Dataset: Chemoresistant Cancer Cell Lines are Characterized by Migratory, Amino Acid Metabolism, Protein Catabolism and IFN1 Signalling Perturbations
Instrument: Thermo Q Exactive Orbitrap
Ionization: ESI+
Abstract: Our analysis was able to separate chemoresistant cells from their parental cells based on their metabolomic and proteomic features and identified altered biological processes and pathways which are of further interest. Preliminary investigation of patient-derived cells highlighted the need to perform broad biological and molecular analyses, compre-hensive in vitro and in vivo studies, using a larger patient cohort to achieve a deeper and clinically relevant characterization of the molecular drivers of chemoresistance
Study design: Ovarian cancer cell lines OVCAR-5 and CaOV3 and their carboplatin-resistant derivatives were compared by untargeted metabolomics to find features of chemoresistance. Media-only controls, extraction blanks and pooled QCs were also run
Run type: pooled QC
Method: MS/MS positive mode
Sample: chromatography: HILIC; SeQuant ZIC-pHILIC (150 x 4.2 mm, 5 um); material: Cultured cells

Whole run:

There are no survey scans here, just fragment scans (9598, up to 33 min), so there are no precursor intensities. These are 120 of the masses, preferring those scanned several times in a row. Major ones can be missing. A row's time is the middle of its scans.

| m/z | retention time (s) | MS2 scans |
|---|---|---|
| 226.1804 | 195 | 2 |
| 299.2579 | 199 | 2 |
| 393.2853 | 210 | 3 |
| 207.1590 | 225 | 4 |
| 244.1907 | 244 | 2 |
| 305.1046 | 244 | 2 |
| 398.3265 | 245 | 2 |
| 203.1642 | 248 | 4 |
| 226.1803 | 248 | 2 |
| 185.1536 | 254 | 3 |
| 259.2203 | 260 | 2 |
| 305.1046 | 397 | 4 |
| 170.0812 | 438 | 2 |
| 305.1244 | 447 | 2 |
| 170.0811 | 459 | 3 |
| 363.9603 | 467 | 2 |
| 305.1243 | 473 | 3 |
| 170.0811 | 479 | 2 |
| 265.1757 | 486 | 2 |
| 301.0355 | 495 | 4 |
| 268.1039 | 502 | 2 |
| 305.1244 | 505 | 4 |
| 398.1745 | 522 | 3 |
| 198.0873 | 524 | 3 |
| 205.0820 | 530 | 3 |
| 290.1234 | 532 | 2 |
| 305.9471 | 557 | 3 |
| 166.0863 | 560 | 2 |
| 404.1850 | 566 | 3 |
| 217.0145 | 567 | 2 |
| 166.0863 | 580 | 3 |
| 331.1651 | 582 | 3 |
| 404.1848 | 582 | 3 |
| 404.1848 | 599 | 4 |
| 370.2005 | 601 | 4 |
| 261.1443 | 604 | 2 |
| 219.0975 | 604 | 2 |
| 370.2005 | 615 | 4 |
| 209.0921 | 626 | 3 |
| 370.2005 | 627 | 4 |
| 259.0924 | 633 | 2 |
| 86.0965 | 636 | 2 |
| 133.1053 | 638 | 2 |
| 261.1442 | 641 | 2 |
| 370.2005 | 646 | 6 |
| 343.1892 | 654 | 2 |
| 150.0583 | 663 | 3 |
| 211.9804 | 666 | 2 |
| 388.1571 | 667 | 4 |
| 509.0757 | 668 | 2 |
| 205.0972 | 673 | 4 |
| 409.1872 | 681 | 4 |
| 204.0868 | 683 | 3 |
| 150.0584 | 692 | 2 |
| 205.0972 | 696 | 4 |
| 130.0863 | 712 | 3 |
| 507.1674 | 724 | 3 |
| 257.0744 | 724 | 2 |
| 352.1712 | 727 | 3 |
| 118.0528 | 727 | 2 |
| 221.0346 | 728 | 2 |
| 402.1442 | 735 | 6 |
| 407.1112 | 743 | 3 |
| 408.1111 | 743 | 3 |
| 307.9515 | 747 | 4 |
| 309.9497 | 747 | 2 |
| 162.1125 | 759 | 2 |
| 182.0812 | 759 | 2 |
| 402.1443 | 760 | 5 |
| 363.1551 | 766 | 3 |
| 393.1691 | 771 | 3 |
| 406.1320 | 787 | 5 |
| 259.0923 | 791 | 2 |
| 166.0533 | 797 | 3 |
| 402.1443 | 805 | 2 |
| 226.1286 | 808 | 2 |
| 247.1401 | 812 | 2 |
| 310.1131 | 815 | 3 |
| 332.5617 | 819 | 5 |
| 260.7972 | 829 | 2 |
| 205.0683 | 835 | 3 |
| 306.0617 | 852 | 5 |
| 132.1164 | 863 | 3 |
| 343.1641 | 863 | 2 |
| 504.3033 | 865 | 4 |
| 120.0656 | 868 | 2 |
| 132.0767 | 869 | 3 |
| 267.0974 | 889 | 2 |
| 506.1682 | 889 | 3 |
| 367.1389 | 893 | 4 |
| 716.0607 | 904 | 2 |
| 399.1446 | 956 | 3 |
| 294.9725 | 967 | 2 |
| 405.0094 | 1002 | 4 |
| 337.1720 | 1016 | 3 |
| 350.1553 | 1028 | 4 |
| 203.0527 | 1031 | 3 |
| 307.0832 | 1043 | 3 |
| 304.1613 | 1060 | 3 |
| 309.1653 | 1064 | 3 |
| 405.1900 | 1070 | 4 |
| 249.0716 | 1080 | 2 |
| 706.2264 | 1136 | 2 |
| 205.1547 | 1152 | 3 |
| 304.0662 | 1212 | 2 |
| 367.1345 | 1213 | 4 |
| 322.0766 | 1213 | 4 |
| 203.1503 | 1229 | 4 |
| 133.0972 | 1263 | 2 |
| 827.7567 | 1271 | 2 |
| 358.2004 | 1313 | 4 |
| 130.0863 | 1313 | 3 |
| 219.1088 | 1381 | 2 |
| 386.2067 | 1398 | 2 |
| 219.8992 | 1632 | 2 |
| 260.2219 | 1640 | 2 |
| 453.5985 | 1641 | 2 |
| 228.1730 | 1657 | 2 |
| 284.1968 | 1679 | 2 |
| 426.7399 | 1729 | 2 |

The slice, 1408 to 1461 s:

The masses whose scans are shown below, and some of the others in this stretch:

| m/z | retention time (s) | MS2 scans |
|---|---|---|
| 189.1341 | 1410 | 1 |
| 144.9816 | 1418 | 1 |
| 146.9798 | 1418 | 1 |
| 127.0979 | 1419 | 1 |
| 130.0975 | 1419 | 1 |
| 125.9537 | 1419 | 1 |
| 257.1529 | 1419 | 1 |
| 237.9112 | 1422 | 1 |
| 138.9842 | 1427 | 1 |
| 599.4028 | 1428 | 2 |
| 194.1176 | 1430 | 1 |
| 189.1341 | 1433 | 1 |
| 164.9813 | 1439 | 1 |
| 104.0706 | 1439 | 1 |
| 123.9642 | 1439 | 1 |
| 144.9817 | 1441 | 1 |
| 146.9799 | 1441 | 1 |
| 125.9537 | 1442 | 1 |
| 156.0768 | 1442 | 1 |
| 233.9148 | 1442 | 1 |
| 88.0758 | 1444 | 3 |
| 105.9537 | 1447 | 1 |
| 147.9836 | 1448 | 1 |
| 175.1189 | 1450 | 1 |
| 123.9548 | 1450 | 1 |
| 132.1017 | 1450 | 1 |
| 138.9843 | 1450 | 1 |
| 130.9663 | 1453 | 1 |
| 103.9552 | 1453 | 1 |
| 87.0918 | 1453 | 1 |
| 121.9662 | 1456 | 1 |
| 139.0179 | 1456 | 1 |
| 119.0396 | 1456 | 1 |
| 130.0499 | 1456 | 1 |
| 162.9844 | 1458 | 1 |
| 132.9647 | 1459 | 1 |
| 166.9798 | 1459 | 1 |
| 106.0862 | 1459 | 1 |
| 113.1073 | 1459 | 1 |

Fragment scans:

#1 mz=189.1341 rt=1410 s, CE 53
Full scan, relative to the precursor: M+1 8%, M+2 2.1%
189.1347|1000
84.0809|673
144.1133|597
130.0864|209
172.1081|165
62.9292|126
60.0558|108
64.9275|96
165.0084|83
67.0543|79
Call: Formula C7H16N4O2, ion [M+H]+. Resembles Homoarginine (N=C(N)NCCCCC(N)C(=O)O) but not peak for peak; possibly an isomer. (Organic acids and derivatives / Carboxylic acids and derivatives).
Fragment ions:
67.0543: C5H7+
84.0809: C5H10N+
130.0864: C6H12NO2+
144.1133: C6H14N3O+
172.1081: C7H14N3O2+
189.1347: C7H17N4O2+ (precursor)

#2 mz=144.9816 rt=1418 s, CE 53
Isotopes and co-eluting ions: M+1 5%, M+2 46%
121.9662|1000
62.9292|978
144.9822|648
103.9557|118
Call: Reads as inorganic or metal-containing ion.

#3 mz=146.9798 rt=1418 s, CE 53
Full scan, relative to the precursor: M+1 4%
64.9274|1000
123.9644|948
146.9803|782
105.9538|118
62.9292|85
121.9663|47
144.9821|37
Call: Reads as inorganic or metal-containing ion.

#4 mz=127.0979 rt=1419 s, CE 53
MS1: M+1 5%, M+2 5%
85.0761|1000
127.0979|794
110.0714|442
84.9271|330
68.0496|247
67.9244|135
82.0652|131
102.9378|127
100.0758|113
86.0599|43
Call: Best ion formula, uncertain: C5H11N4+. This spectrum alone may not be enough to confirm it.
Fragment ions:
68.0496: C4H6N+
85.0761: C4H9N2+
110.0714: C5H8N3+
127.0979: C5H11N4+ (precursor)

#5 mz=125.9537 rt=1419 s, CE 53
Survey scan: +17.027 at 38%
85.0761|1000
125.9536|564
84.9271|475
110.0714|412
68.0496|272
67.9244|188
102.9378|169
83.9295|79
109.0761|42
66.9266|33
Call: Formula: undetermined. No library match.

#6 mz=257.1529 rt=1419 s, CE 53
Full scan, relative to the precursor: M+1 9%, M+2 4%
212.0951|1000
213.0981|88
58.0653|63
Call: Mass differences fit C2H7N to 212.0951. Low-mass fragments fit 58.0653 C3H8N+. Formula: undetermined. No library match.

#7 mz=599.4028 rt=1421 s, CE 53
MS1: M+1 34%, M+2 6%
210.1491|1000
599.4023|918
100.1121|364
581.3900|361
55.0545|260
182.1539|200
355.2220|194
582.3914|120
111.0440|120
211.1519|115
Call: Low-mass fragments fit 111.0440 C6H7O2+, 100.1121 C6H14N+, 55.0545 C4H7+. Formula: undetermined. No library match.

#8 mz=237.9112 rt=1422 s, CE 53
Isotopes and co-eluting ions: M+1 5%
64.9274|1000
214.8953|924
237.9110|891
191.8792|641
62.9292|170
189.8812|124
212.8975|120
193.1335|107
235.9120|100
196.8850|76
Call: Reads as inorganic or metal-containing ion.

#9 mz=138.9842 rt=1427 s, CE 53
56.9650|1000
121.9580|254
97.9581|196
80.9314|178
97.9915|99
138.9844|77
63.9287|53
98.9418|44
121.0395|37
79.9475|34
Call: Reads as inorganic or metal-containing ion. The spectrum may be mixed.

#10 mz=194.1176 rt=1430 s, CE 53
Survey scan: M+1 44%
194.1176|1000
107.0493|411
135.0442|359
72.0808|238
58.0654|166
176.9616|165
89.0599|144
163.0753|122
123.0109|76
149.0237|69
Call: Mass differences fit CH5N to 163.0753, C3H9N to 135.0442. Low-mass fragments fit 107.0493 C7H7O+, 89.0599 C4H9O2+, 72.0808 C4H10N+, 58.0654 C3H8N+. Formula: undetermined. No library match.

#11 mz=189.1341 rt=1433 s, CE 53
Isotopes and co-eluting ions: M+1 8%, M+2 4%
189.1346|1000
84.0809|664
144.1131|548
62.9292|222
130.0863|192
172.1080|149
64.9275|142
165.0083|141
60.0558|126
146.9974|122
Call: The ion is C7H17N4O2+. Class: Carboxylic acids and derivatives.
Fragment ions:
84.0809: C5H10N+
130.0863: C6H12NO2+
144.1131: C6H14N3O+
172.1080: C7H14N3O2+
189.1346: C7H17N4O2+ (precursor)

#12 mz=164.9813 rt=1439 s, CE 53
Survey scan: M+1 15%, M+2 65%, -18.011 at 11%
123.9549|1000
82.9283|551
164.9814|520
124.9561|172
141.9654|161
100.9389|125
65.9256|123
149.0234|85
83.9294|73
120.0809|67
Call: Reads as inorganic or metal-containing ion.

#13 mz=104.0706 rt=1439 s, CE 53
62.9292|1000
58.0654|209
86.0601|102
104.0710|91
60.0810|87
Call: Ion C4H10NO2+, likely [M+H]+ of C4H9NO2; structure open. Some main peaks are unassigned, so the spectrum may be mixed. The spectrum may be mixed.

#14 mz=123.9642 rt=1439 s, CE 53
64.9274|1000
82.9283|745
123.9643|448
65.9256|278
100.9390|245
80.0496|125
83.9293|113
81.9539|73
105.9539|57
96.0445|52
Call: Reads as inorganic or metal-containing ion. The spectrum may be mixed.

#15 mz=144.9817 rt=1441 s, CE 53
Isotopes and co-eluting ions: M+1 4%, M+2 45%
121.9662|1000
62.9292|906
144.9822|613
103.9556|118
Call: Reads as inorganic or metal-containing ion.

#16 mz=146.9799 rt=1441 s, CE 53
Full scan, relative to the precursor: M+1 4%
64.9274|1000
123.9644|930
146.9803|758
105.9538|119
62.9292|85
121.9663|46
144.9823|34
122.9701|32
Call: Reads as inorganic or metal-containing ion.

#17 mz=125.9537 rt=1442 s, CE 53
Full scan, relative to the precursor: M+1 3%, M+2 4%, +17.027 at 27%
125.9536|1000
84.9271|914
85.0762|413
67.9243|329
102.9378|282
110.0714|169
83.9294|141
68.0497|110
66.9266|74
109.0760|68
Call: Reads as inorganic or metal-containing ion.

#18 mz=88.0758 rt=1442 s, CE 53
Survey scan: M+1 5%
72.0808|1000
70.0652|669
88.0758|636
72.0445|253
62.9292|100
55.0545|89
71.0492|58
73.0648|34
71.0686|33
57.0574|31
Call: Ion C4H10NO+, likely [M+H]+ of C4H9NO; structure open.

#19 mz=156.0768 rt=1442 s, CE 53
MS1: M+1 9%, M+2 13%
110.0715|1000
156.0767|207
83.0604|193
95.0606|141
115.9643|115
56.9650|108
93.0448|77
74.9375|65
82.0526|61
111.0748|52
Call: Best ion formula, uncertain: C6H10N3O2+. This spectrum alone may not be enough to confirm it.
Fragment ions:
83.0604: C4H7N2+
93.0448: C5H5N2+
95.0606: C5H7N2+
110.0715: C5H8N3+
156.0767: C6H10N3O2+ (precursor)
Chance of each structure for C6H9N3O2 [M+H]+:
histidine, NC(Cc1c[nH]cn1)C(=O)O, p=0.22
3-Imidazolyl-alanine, NC(Cc1ncc[nH]1)C(=O)O, p=0.03
none of these, p=0.75

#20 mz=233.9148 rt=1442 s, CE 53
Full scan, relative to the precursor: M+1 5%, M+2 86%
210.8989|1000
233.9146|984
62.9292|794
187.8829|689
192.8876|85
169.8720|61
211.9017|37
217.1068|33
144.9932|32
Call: Reads as inorganic or metal-containing ion.

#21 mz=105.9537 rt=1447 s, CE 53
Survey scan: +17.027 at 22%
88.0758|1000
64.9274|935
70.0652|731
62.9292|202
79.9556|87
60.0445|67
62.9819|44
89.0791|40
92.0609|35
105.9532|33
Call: Formula: undetermined. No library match.

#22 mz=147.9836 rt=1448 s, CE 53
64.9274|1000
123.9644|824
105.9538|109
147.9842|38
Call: Reads as inorganic or metal-containing ion.

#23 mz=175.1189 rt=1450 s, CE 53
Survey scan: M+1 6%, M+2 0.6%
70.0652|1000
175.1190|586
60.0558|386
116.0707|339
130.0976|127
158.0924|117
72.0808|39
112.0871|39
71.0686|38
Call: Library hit: Arginine; C6H14N4O2; [M+H]+; N=C(N)NCCCC(N)C(=O)O. Isomers are not excluded. (Organic acids and derivatives / Carboxylic acids and derivatives).
Fragment ions:
70.0652: C4H8N+
72.0808: C4H10N+
112.0871: C5H10N3+
116.0707: C5H10NO2+ (piece *CCCC(N)C(=O)O)
130.0976: C5H12N3O+
158.0924: C6H12N3O2+
175.1190: C6H15N4O2+ (precursor)

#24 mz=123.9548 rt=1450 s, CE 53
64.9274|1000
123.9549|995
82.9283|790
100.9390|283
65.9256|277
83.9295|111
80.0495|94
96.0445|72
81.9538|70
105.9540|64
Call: Reads as inorganic or metal-containing ion. The spectrum may be mixed.

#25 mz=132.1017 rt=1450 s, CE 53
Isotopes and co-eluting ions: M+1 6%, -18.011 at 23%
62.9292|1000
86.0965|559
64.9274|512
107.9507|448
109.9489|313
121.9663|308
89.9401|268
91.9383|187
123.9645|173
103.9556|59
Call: Ion C6H14NO2+, likely [M+H]+ of C6H13NO2; structure open. Some main peaks are unassigned, so the spectrum may be mixed.

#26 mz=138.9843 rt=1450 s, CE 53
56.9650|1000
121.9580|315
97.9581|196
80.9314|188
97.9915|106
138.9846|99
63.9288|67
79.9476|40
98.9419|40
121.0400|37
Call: Reads as inorganic or metal-containing ion. The spectrum may be mixed.

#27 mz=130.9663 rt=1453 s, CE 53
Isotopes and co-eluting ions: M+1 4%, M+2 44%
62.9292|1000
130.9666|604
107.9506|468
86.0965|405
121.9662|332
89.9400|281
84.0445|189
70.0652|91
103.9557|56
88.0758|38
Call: Likely copper adduct ion: CuC3H4N2+.

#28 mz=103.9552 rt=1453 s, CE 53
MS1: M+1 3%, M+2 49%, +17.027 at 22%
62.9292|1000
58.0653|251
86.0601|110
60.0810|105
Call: Formula: undetermined. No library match.

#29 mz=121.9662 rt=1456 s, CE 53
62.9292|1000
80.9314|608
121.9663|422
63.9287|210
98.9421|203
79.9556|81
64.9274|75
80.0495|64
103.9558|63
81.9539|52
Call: Reads as inorganic or metal-containing ion. The spectrum may be mixed.

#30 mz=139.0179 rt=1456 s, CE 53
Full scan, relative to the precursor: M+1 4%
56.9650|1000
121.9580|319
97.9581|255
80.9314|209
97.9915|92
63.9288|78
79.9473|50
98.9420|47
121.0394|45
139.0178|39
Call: Reads as inorganic or metal-containing ion.

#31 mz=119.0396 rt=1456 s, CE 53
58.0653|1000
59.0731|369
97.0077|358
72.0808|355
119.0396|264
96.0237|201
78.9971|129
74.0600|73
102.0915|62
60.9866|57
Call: Low-mass fragments fit 74.0600 C3H8NO+, 58.0653 C3H8N+. Formula: undetermined. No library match.

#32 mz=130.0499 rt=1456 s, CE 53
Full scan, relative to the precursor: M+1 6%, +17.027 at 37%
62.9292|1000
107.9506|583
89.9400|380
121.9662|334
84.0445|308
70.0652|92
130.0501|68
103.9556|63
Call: Best ion formula, uncertain: C5H8NO3+. Some main peaks are unassigned, so the spectrum may be mixed.

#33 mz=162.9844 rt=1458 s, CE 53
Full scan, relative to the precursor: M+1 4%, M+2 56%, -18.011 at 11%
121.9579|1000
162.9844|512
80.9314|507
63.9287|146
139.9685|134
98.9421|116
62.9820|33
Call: Reads as inorganic or metal-containing ion.

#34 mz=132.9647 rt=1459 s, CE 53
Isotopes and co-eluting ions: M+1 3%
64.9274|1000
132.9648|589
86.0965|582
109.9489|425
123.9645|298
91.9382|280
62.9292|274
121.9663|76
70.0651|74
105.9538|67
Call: Formula: undetermined. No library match.

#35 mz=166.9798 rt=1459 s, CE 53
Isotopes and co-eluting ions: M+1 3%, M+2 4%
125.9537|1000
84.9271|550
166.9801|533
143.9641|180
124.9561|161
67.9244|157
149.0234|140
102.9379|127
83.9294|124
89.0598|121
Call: Formula: undetermined. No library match.

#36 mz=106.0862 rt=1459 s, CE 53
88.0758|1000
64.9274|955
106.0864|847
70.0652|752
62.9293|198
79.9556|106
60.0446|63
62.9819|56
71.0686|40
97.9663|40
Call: [M+H]+ of C4H11NO2; best candidate, uncertain: Diethanolamine, OCCNCCO. This spectrum alone may not be enough to confirm it. The spectrum may be mixed.
Fragment ions:
60.0446: C2H6NO+
70.0652: C4H8N+
88.0758: C4H10NO+
106.0864: C4H12NO2+ (precursor)
Chance of each structure for C4H11NO2 [M+H]+:
Diethanolamine, OCCNCCO, p=0.54
none of these, p=0.46

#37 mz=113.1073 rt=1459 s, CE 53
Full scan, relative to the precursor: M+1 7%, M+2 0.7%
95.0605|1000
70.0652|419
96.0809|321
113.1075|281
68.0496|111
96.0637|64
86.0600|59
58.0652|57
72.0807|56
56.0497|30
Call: Ion C6H13N2+, likely [M+H]+ of C6H12N2; structure open.

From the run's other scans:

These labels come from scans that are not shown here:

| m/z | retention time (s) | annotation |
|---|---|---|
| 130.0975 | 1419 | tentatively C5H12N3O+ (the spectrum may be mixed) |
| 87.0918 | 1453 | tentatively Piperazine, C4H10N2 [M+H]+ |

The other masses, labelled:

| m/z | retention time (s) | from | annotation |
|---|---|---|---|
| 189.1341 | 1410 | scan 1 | tentatively Homoarginine or an isomer, C7H16N4O2 [M+H]+ |
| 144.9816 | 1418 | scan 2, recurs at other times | probably an inorganic or metal-containing ion (perhaps background, or a peak's tail) |
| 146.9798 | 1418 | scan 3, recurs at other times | probably an inorganic or metal-containing ion (perhaps background, or a peak's tail) |
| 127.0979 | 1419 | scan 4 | tentatively C5H11N4+ |
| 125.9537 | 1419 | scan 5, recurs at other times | unknown (perhaps background, or a peak's tail) |
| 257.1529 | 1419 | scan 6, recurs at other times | unknown (perhaps background, or a peak's tail) |
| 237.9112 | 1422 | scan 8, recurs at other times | probably an inorganic or metal-containing ion (perhaps background, or a peak's tail) |
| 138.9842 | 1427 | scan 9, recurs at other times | probably an inorganic or metal-containing ion (perhaps background, or a peak's tail) |
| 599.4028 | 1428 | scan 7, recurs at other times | unknown (perhaps background, or a peak's tail) |
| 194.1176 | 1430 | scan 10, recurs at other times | unknown (perhaps background, or a peak's tail) |
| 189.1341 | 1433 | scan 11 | C7H17N4O2+ |
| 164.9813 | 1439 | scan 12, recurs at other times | probably an inorganic or metal-containing ion (perhaps background, or a peak's tail) |
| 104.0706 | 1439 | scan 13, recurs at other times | probably C4H9NO2 [M+H]+ (the spectrum may be mixed) (perhaps background, or a peak's tail) |
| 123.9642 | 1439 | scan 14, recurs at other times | probably an inorganic or metal-containing ion (perhaps background, or a peak's tail) |
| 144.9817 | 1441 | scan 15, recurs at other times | probably an inorganic or metal-containing ion (perhaps background, or a peak's tail) |
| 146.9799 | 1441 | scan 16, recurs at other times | probably an inorganic or metal-containing ion (perhaps background, or a peak's tail) |
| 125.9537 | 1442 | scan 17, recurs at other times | probably an inorganic or metal-containing ion (perhaps background, or a peak's tail) |
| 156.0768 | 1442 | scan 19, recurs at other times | tentatively C6H10N3O2+ (perhaps background, or a peak's tail) |
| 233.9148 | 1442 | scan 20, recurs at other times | probably an inorganic or metal-containing ion (perhaps background, or a peak's tail) |
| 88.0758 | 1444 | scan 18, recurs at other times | probably C4H9NO [M+H]+ (perhaps background, or a peak's tail) |
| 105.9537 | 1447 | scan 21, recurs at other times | unknown (perhaps background, or a peak's tail) |
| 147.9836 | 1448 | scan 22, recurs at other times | probably an inorganic or metal-containing ion (perhaps background, or a peak's tail) |
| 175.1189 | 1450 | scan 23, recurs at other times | putatively Arginine, C6H14N4O2 [M+H]+ (perhaps background, or a peak's tail) |
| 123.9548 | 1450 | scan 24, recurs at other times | probably an inorganic or metal-containing ion (perhaps background, or a peak's tail) |
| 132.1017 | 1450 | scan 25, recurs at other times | probably C6H13NO2 [M+H]+ (the spectrum may be mixed) (perhaps background, or a peak's tail) |
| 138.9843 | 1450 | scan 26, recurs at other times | probably an inorganic or metal-containing ion (perhaps background, or a peak's tail) |
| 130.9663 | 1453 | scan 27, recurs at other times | probably a copper adduct ion (perhaps background, or a peak's tail) |
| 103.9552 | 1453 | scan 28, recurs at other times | unknown (perhaps background, or a peak's tail) |
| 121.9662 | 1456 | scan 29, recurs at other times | probably an inorganic or metal-containing ion (perhaps background, or a peak's tail) |
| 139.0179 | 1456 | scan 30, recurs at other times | probably an inorganic or metal-containing ion (perhaps background, or a peak's tail) |
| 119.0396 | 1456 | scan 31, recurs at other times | unknown (perhaps background, or a peak's tail) |
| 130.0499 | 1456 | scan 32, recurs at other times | tentatively C5H8NO3+ (the spectrum may be mixed) (perhaps background, or a peak's tail) |
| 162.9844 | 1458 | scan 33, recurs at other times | probably an inorganic or metal-containing ion (perhaps background, or a peak's tail) |
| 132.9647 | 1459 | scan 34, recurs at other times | unknown (perhaps background, or a peak's tail) |
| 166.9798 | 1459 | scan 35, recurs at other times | unknown (perhaps background, or a peak's tail) |
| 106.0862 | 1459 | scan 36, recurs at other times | tentatively Diethanolamine, C4H11NO2 [M+H]+ (the spectrum may be mixed), usually a lab contaminant (perhaps background, or a peak's tail) |
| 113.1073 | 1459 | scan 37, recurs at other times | probably C6H12N2 [M+H]+ (perhaps background, or a peak's tail) |